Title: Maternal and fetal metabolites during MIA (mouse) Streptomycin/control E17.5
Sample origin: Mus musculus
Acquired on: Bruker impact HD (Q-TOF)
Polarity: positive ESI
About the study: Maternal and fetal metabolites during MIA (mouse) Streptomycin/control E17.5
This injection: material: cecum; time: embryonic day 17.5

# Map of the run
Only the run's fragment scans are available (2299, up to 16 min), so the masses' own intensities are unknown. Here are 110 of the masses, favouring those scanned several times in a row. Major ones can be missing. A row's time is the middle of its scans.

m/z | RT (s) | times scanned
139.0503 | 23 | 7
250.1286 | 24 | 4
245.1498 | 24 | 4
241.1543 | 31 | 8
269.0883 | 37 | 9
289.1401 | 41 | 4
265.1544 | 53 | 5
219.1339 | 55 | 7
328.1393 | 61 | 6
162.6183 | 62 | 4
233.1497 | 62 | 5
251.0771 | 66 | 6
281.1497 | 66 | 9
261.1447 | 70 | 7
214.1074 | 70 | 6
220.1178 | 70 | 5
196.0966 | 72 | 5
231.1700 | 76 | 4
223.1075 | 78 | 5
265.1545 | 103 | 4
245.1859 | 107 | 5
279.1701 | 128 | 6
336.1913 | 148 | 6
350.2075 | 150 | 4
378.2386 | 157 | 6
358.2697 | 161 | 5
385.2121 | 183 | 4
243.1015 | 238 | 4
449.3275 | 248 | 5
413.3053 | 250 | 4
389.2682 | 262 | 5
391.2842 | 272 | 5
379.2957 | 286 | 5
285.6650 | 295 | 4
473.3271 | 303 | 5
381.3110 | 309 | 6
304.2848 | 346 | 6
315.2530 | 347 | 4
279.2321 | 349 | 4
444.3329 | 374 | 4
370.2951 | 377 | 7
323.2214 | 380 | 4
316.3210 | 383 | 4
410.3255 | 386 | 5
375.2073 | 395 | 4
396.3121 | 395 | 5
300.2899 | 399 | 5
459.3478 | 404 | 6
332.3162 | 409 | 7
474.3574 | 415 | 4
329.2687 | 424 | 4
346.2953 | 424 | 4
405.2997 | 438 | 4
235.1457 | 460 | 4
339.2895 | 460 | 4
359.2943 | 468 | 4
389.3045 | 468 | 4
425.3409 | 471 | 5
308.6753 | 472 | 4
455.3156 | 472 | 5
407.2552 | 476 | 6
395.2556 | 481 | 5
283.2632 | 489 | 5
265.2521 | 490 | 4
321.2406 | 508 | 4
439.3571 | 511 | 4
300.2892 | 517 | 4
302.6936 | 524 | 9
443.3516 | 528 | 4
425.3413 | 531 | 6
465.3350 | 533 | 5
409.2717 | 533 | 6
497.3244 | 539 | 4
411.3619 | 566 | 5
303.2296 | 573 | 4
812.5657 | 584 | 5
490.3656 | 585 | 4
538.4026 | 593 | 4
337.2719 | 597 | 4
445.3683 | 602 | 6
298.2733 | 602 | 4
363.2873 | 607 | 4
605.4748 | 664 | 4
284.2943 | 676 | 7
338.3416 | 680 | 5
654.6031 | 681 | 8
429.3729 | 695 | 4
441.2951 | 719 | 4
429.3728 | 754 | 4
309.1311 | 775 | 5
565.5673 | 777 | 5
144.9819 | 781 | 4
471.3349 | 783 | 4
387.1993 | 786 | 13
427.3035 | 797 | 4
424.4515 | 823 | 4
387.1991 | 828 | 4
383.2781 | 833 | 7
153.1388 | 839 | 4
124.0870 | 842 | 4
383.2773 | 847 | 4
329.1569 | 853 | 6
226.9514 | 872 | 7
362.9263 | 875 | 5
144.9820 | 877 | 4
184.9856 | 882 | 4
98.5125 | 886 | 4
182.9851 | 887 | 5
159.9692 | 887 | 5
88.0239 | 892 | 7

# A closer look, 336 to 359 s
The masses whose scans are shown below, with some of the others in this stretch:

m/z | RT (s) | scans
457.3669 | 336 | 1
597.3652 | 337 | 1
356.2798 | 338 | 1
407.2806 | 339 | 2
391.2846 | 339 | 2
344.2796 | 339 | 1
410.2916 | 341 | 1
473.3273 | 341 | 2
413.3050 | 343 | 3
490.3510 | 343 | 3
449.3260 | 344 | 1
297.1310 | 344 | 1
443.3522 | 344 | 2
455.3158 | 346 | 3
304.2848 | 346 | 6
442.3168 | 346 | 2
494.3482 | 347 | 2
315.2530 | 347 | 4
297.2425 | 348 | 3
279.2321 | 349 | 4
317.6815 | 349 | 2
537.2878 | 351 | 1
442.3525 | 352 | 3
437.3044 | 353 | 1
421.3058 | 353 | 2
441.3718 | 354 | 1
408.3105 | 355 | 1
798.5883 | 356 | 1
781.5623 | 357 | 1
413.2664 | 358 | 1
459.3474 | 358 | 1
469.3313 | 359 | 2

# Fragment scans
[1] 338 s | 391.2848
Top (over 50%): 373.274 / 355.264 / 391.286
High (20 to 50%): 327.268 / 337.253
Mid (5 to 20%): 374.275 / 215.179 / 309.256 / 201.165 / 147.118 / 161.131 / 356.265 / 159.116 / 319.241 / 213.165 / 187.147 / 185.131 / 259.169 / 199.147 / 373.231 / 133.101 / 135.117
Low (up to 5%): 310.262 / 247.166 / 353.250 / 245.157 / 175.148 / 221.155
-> Composition C24H39O4+; not identified further.
Fragment ions:
- 133.101 C10H13+
- 135.117 C10H15+
- 147.118 C11H15+
- 159.116 C12H15+
- 175.148 C13H19+
- 187.147 C14H19+
- 199.147 C15H19+
- 201.165 C15H21+
- 213.165 C16H21+
- 215.179 C16H23+
- 221.155 C14H21O2+
- 259.169 C17H23O2+
- 309.256 C23H33+
- 319.241 C24H31+
- 327.268 C23H35O+ loss of CH2O2 + H2O
- 337.253 C24H33O+ loss of 3 H2O
- 355.264 C24H35O2+ loss of 2 H2O
- 373.274 C24H37O3+ loss of H2O
- 391.286 precursor

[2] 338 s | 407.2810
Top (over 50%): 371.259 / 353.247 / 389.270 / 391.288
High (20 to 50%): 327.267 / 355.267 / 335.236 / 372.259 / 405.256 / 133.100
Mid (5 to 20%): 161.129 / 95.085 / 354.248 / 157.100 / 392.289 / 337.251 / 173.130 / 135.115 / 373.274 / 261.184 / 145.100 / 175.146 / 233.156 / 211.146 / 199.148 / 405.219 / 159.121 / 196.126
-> Composition C24H39O5+; not identified further.
Fragment ions:
- 95.085 C7H11+
- 133.100 C10H13+
- 157.100 C12H13+
- 199.148 C15H19+
- 211.146 C16H19+
- 261.184 C17H25O2+
- 327.267 C23H35O+ loss of CH4O4
- 335.236 C24H31O+
- 353.247 C24H33O2+ loss of 3 H2O
- 371.259 C24H35O3+ loss of 2 H2O
- 389.270 C24H37O4+ loss of H2O

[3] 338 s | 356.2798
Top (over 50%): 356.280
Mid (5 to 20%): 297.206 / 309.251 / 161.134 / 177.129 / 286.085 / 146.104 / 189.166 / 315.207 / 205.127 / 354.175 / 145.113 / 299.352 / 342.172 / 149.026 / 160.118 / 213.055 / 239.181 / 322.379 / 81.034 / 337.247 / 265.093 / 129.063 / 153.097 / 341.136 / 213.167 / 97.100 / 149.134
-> Ion formula probably C20H38NO4+.

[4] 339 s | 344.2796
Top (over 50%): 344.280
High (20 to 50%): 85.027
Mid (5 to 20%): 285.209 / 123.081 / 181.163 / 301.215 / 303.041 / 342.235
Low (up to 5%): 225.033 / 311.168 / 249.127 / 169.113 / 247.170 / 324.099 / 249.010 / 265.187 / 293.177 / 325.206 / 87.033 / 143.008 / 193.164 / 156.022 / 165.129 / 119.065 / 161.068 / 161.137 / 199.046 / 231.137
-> Ion formula probably C19H38NO4+.

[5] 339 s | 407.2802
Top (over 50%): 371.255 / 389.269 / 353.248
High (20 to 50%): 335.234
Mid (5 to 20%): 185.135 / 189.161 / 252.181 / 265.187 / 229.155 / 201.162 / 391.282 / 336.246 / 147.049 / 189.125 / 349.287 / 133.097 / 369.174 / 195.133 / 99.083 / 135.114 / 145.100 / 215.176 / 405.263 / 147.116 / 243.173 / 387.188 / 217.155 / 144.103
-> Composition C24H39O5+; not identified further.
Fragment ions:
- 145.100 C11H13+
- 147.116 C11H15+
- 243.173 C17H23O+
- 353.248 C24H33O2+ loss of 3 H2O
- 371.255 C24H35O3+ loss of 2 H2O
- 389.269 C24H37O4+ loss of H2O

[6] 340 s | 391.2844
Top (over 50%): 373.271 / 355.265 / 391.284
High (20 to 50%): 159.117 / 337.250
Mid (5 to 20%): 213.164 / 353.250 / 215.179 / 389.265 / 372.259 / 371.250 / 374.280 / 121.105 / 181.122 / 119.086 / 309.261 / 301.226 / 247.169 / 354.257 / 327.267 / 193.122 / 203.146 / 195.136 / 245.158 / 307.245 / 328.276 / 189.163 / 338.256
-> Composition C24H39O4+; not identified further.
Fragment ions:
- 119.086 C9H11+
- 159.117 C12H15+
- 181.122 C11H17O2+
- 189.163 C14H21+
- 193.122 C12H17O2+
- 213.164 C16H21+
- 215.179 C16H23+
- 247.169 C16H23O2+
- 327.267 C23H35O+ loss of CH2O2 + H2O
- 337.250 C24H33O+ loss of 3 H2O
- 355.265 C24H35O2+ loss of 2 H2O
- 373.271 C24H37O3+ loss of H2O
- 391.284 precursor

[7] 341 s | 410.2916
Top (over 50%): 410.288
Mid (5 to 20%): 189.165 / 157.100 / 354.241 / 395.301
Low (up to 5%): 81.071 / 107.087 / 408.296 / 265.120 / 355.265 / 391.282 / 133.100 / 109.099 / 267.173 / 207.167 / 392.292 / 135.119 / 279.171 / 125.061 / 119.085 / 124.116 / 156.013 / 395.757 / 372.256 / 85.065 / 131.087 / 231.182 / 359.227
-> Ion formula probably C23H40NO5+.

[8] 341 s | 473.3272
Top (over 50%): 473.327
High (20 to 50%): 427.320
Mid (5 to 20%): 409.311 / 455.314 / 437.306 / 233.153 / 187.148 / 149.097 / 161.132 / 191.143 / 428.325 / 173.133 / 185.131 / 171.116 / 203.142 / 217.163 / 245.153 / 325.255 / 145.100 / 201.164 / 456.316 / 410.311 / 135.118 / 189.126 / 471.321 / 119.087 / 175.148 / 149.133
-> Composition C29H45O5+; not identified further.
Fragment ions:
- 119.087 C9H11+
- 135.118 C10H15+
- 145.100 C11H13+
- 149.097 C10H13O+
- 149.133 C11H17+
- 161.132 C12H17+
- 171.116 C13H15+
- 173.133 C13H17+
- 175.148 C13H19+
- 185.131 C14H17+
- 187.148 C14H19+
- 191.143 C13H19O+
- 201.164 C15H21+
- 203.142 C14H19O+
- 233.153 C15H21O2+
- 245.153 C16H21O2+
- 325.255 C23H33O+
- 409.311 C28H41O2+ loss of CH2O2 + H2O
- 427.320 C28H43O3+ loss of CH2O2
- 437.306 C29H41O3+ loss of 2 H2O
- 455.314 C29H43O4+ loss of H2O

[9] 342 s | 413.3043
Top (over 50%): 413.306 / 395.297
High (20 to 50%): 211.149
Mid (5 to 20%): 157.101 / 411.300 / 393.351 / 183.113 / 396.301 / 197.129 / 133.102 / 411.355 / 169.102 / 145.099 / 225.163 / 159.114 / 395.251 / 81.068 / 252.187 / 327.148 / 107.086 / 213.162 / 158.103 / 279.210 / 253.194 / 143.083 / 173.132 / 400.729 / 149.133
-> Composition C27H41O3+; not identified further.
Candidates for C27H40O3 [M+H]+, with the chance of each:
- 0.24 Calcipotriol, C=C1C(=CC=C2CCCC3(C)C2CCC3C(C)C=CC(O)C2CC2)CC(O)CC1O
- 0.76 none of these
Fragment ions:
- 107.086 C8H11+
- 133.102 C10H13+
- 149.133 C11H17+
- 157.101 C12H13+
- 169.102 C13H13+
- 173.132 C13H17+
- 211.149 C16H19+
- 225.163 C17H21+
- 253.194 C19H25+
- 279.210 C21H27+
- 395.297 C27H39O2+ loss of H2O
- 413.306 precursor

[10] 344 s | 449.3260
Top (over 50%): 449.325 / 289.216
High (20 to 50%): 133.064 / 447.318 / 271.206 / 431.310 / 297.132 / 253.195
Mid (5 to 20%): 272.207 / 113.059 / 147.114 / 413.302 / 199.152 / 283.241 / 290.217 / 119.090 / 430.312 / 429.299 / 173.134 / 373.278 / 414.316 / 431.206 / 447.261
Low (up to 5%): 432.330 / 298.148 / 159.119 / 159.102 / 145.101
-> Ion formula probably C27H45O5+. A better scan would help confirm this.

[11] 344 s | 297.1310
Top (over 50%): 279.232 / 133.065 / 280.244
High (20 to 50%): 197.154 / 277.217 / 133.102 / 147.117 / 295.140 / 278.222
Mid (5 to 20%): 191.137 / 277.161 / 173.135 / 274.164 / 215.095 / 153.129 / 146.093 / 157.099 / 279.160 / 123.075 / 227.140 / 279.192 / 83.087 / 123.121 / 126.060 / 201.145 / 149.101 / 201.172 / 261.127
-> By mass alone: 153.129 C10H17O+, 147.117 C11H15+, 133.102 C10H13+, 83.087 C6H11+.

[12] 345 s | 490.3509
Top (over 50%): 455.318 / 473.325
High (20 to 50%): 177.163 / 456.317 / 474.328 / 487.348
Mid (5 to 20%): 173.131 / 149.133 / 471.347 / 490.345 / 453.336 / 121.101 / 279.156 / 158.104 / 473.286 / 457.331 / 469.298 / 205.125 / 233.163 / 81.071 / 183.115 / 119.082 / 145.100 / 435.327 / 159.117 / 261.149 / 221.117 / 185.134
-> Ion formula probably C29H48NO5+.
Fragment ions:
- 81.071 C6H9+
- 121.101 C9H13+
- 145.100 C11H13+
- 149.133 C11H17+
- 159.117 C12H15+
- 173.131 C13H17+
- 177.163 C13H21+
- 185.134 C14H17+
- 221.117 C13H17O3+
- 261.149 C16H21O3+
- 455.318 C29H43O4+ loss of H2O + NH3
- 473.325 C29H45O5+ loss of NH3

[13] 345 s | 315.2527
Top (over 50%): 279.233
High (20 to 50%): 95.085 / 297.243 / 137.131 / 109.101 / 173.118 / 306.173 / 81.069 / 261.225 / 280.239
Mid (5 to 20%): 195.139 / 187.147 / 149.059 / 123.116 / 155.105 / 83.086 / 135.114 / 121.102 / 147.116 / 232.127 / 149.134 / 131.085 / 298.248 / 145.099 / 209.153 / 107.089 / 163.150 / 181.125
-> Composition C18H35O4+; not identified further.
Fragment ions:
- 81.069 C6H9+
- 83.086 C6H11+
- 95.085 C7H11+
- 109.101 C8H13+
- 121.102 C9H13+
- 123.116 C9H15+
- 131.085 C10H11+
- 137.131 C10H17+
- 147.116 C11H15+
- 173.118 C9H17O3+
- 279.233 C18H31O2+ loss of 2 H2O
- 297.243 C18H33O3+ loss of H2O

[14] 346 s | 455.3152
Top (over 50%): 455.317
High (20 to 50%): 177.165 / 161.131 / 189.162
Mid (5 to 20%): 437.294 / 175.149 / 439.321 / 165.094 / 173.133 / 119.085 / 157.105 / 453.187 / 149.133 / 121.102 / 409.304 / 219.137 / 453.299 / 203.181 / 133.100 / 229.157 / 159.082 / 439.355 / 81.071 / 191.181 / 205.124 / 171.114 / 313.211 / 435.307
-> Ion formula probably C29H43O4+.

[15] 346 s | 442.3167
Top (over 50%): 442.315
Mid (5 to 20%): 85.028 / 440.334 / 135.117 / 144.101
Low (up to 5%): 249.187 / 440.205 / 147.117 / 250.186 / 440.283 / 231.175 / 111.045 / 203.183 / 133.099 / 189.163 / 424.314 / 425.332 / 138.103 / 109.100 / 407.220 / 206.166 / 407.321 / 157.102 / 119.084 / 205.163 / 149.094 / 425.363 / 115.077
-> CAR 17:2;O2, C24H43NO6, [M+H]+; acylcarnitine by its class-specific fragments. Only the carbons, unsaturation and extra oxygens of the chain are known.
Fragment ions:
- 85.028 C4H5O2+
- 111.045 C6H7O2+
- 115.077 C6H11O2+
- 119.084 C9H11+
- 135.117 C10H15+
- 144.101 C7H14NO2+
- 147.117 C11H15+
- 157.102 C12H13+
- 189.163 C14H21+
- 231.175 C16H23O+
- 249.187 C16H25O2+
- 442.315 precursor

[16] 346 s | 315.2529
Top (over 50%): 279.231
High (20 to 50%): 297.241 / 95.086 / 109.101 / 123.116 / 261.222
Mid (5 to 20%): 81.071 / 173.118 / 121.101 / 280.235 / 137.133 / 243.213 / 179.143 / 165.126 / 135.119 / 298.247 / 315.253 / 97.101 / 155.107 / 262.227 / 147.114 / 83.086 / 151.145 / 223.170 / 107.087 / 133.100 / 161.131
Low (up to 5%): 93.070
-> Composition C18H35O4+; not identified further.
Fragment ions:
- 81.071 C6H9+
- 83.086 C6H11+
- 93.070 C7H9+
- 95.086 C7H11+
- 97.101 C7H13+
- 107.087 C8H11+
- 109.101 C8H13+
- 121.101 C9H13+
- 133.100 C10H13+
- 137.133 C10H17+
- 155.107 C9H15O2+
- 165.126 C11H17O+
- 173.118 C9H17O3+
- 261.222 C18H29O+ loss of 3 H2O
- 279.231 C18H31O2+ loss of 2 H2O
- 297.241 C18H33O3+ loss of H2O
- 315.253 precursor

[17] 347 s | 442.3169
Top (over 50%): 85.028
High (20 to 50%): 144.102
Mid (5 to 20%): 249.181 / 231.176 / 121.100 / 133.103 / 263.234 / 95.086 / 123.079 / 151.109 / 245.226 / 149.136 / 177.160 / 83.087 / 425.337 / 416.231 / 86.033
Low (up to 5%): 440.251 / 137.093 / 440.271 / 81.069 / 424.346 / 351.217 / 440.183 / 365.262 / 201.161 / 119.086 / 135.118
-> acylcarnitine; CAR 17:2;O2; C24H43NO6; [M+H]+. Only the carbons, unsaturation and extra oxygens of the chain are known.
Fragment ions:
- 81.069 C6H9+
- 83.087 C6H11+
- 85.028 C4H5O2+
- 95.086 C7H11+
- 121.100 C9H13+
- 123.079 C8H11O+
- 144.102 C7H14NO2+
- 231.176 C16H23O+
- 245.226 C18H29+

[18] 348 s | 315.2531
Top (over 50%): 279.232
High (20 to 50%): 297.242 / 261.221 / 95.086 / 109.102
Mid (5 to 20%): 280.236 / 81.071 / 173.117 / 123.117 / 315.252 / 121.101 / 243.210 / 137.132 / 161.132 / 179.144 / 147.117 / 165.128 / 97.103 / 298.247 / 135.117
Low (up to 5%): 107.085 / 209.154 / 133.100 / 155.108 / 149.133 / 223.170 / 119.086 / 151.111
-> Composition C18H35O4+; not identified further.
Fragment ions:
- 81.071 C6H9+
- 95.086 C7H11+
- 107.085 C8H11+
- 109.102 C8H13+
- 119.086 C9H11+
- 121.101 C9H13+
- 123.117 C9H15+
- 133.100 C10H13+
- 135.117 C10H15+
- 137.132 C10H17+
- 147.117 C11H15+
- 149.133 C11H17+
- 155.108 C9H15O2+
- 161.132 C12H17+
- 165.128 C11H17O+
- 173.117 C9H17O3+
- 243.210 C18H27+
- 261.221 C18H29O+ loss of 3 H2O
- 279.232 C18H31O2+ loss of 2 H2O
- 297.242 C18H33O3+ loss of H2O
- 315.252 precursor

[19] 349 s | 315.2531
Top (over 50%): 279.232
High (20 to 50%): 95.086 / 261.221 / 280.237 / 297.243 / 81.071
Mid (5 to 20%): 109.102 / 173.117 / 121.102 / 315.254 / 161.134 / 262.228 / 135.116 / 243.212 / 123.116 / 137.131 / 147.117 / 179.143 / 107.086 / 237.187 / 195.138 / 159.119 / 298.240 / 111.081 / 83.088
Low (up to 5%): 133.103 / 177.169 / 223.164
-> Composition C18H35O4+; not identified further.
Fragment ions:
- 81.071 C6H9+
- 95.086 C7H11+
- 107.086 C8H11+
- 109.102 C8H13+
- 111.081 C7H11O+
- 121.102 C9H13+
- 123.116 C9H15+
- 133.103 C10H13+
- 135.116 C10H15+
- 137.131 C10H17+
- 147.117 C11H15+
- 173.117 C9H17O3+
- 237.187 C15H25O2+
- 243.212 C18H27+
- 261.221 C18H29O+ loss of 3 H2O
- 279.232 C18H31O2+ loss of 2 H2O
- 297.243 C18H33O3+ loss of H2O
- 315.254 precursor

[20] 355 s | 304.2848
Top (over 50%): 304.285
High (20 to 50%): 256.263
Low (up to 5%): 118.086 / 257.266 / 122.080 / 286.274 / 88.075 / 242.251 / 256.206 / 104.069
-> Tentatively N,N-bis(2-hydroxyethyl)tridecan-1-amine oxide, CCCCCCCCCCCCC[N+]([O-])(CCO)CCO or a related isomer (C17H37NO3, [M+H]+). Class: Organonitrogen compounds.
Candidates for C17H37NO3 [M+H]+, with the chance of each:
- 0.40 N,N-bis(2-hydroxyethyl)tridecan-1-amine oxide, CCCCCCCCCCCCC[N+]([O-])(CCO)CCO
- 0.60 none of these
Fragment ions:
- 118.086 C5H12NO2+
- 122.080 C4H12NO3+
- 256.263 C16H34NO+ loss of CH4O2
- 286.274 C17H36NO2+ loss of H2O
- 304.285 precursor

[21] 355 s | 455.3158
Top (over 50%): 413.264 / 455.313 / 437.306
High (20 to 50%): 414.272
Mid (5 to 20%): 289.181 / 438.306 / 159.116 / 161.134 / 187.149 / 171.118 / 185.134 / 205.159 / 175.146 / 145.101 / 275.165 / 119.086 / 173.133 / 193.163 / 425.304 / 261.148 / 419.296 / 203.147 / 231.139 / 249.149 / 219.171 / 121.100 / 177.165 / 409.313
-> Ion formula probably C29H43O4+.
Fragment ions:
- 119.086 C9H11+
- 121.100 C9H13+
- 145.101 C11H13+
- 159.116 C12H15+
- 161.134 C12H17+
- 171.118 C13H15+
- 173.133 C13H17+
- 177.165 C13H21+
- 185.134 C14H17+
- 187.149 C14H19+
- 205.159 C14H21O+
- 231.139 C15H19O2+
- 249.149 C15H21O3+
- 261.148 C16H21O3+
- 275.165 C17H23O3+
- 289.181 C18H25O3+
- 409.313 C28H41O2+ loss of CH2O2
- 419.296 C29H39O2+ loss of 2 H2O
- 425.304 C28H41O3+ loss of CH2O
- 437.306 C29H41O3+ loss of H2O
- 455.313 precursor

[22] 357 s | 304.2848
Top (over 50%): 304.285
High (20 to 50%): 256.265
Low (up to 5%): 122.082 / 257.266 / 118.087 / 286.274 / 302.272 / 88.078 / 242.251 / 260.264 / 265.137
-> Tentatively N,N-bis(2-hydroxyethyl)tridecan-1-amine oxide, CCCCCCCCCCCCC[N+]([O-])(CCO)CCO or a related isomer (C17H37NO3, [M+H]+).
Candidates for C17H37NO3 [M+H]+, with the chance of each:
- 0.40 N,N-bis(2-hydroxyethyl)tridecan-1-amine oxide, CCCCCCCCCCCCC[N+]([O-])(CCO)CCO
- 0.60 none of these
Fragment ions:
- 118.087 C5H12NO2+
- 122.082 C4H12NO3+
- 256.265 C16H34NO+ loss of CH4O2
- 286.274 C17H36NO2+ loss of H2O
- 304.285 precursor

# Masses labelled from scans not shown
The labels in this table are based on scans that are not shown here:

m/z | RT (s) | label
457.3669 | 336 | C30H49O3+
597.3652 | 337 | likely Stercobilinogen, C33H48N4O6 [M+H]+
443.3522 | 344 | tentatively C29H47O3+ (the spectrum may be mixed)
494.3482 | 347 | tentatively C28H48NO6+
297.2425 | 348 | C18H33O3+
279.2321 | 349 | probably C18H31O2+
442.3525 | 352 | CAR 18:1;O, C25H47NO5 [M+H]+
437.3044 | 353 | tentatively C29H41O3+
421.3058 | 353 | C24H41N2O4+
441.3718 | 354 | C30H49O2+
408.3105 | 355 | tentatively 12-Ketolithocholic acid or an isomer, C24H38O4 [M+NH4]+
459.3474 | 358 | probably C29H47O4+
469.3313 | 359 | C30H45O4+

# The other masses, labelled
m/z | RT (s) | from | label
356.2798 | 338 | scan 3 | tentatively C20H38NO4+
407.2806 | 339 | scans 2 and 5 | C24H39O5+
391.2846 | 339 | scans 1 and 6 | C24H39O4+
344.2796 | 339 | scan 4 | tentatively C19H38NO4+
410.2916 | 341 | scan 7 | tentatively C23H40NO5+
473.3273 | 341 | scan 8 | C29H45O5+
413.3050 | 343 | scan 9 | C27H41O3+
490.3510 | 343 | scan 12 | tentatively C29H48NO5+
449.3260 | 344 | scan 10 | tentatively C27H45O5+
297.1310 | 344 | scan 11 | no label
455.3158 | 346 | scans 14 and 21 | tentatively C29H43O4+
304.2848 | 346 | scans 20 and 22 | tentatively N,N-bis(2-hydroxyethyl)tridecan-1-amine oxide or an isomer, C17H37NO3 [M+H]+, usually a lab contaminant
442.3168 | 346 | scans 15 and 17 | CAR 17:2;O2, C24H43NO6 [M+H]+
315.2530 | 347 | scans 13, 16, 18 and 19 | C18H35O4+
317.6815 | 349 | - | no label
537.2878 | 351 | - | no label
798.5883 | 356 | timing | probably [2M+NH4]+ of the molecule that gives 408.3105 (tentatively 12-Ketolithocholic acid or an isomer)
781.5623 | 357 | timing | probably [2M+H]+ of the molecule that gives 408.3105 (tentatively 12-Ketolithocholic acid or an isomer)
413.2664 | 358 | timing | probably [M+Na]+ of the molecule that gives 408.3105 (tentatively 12-Ketolithocholic acid or an isomer)

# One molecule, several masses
- At 355 s, 4 masses probably come from one molecule, tentatively 12-Ketolithocholic acid or an isomer (C24H38O4): 408.3105 [M+NH4]+, 413.2664 [M+Na]+, 781.5623 [2M+H]+ and 798.5883 [2M+NH4]+.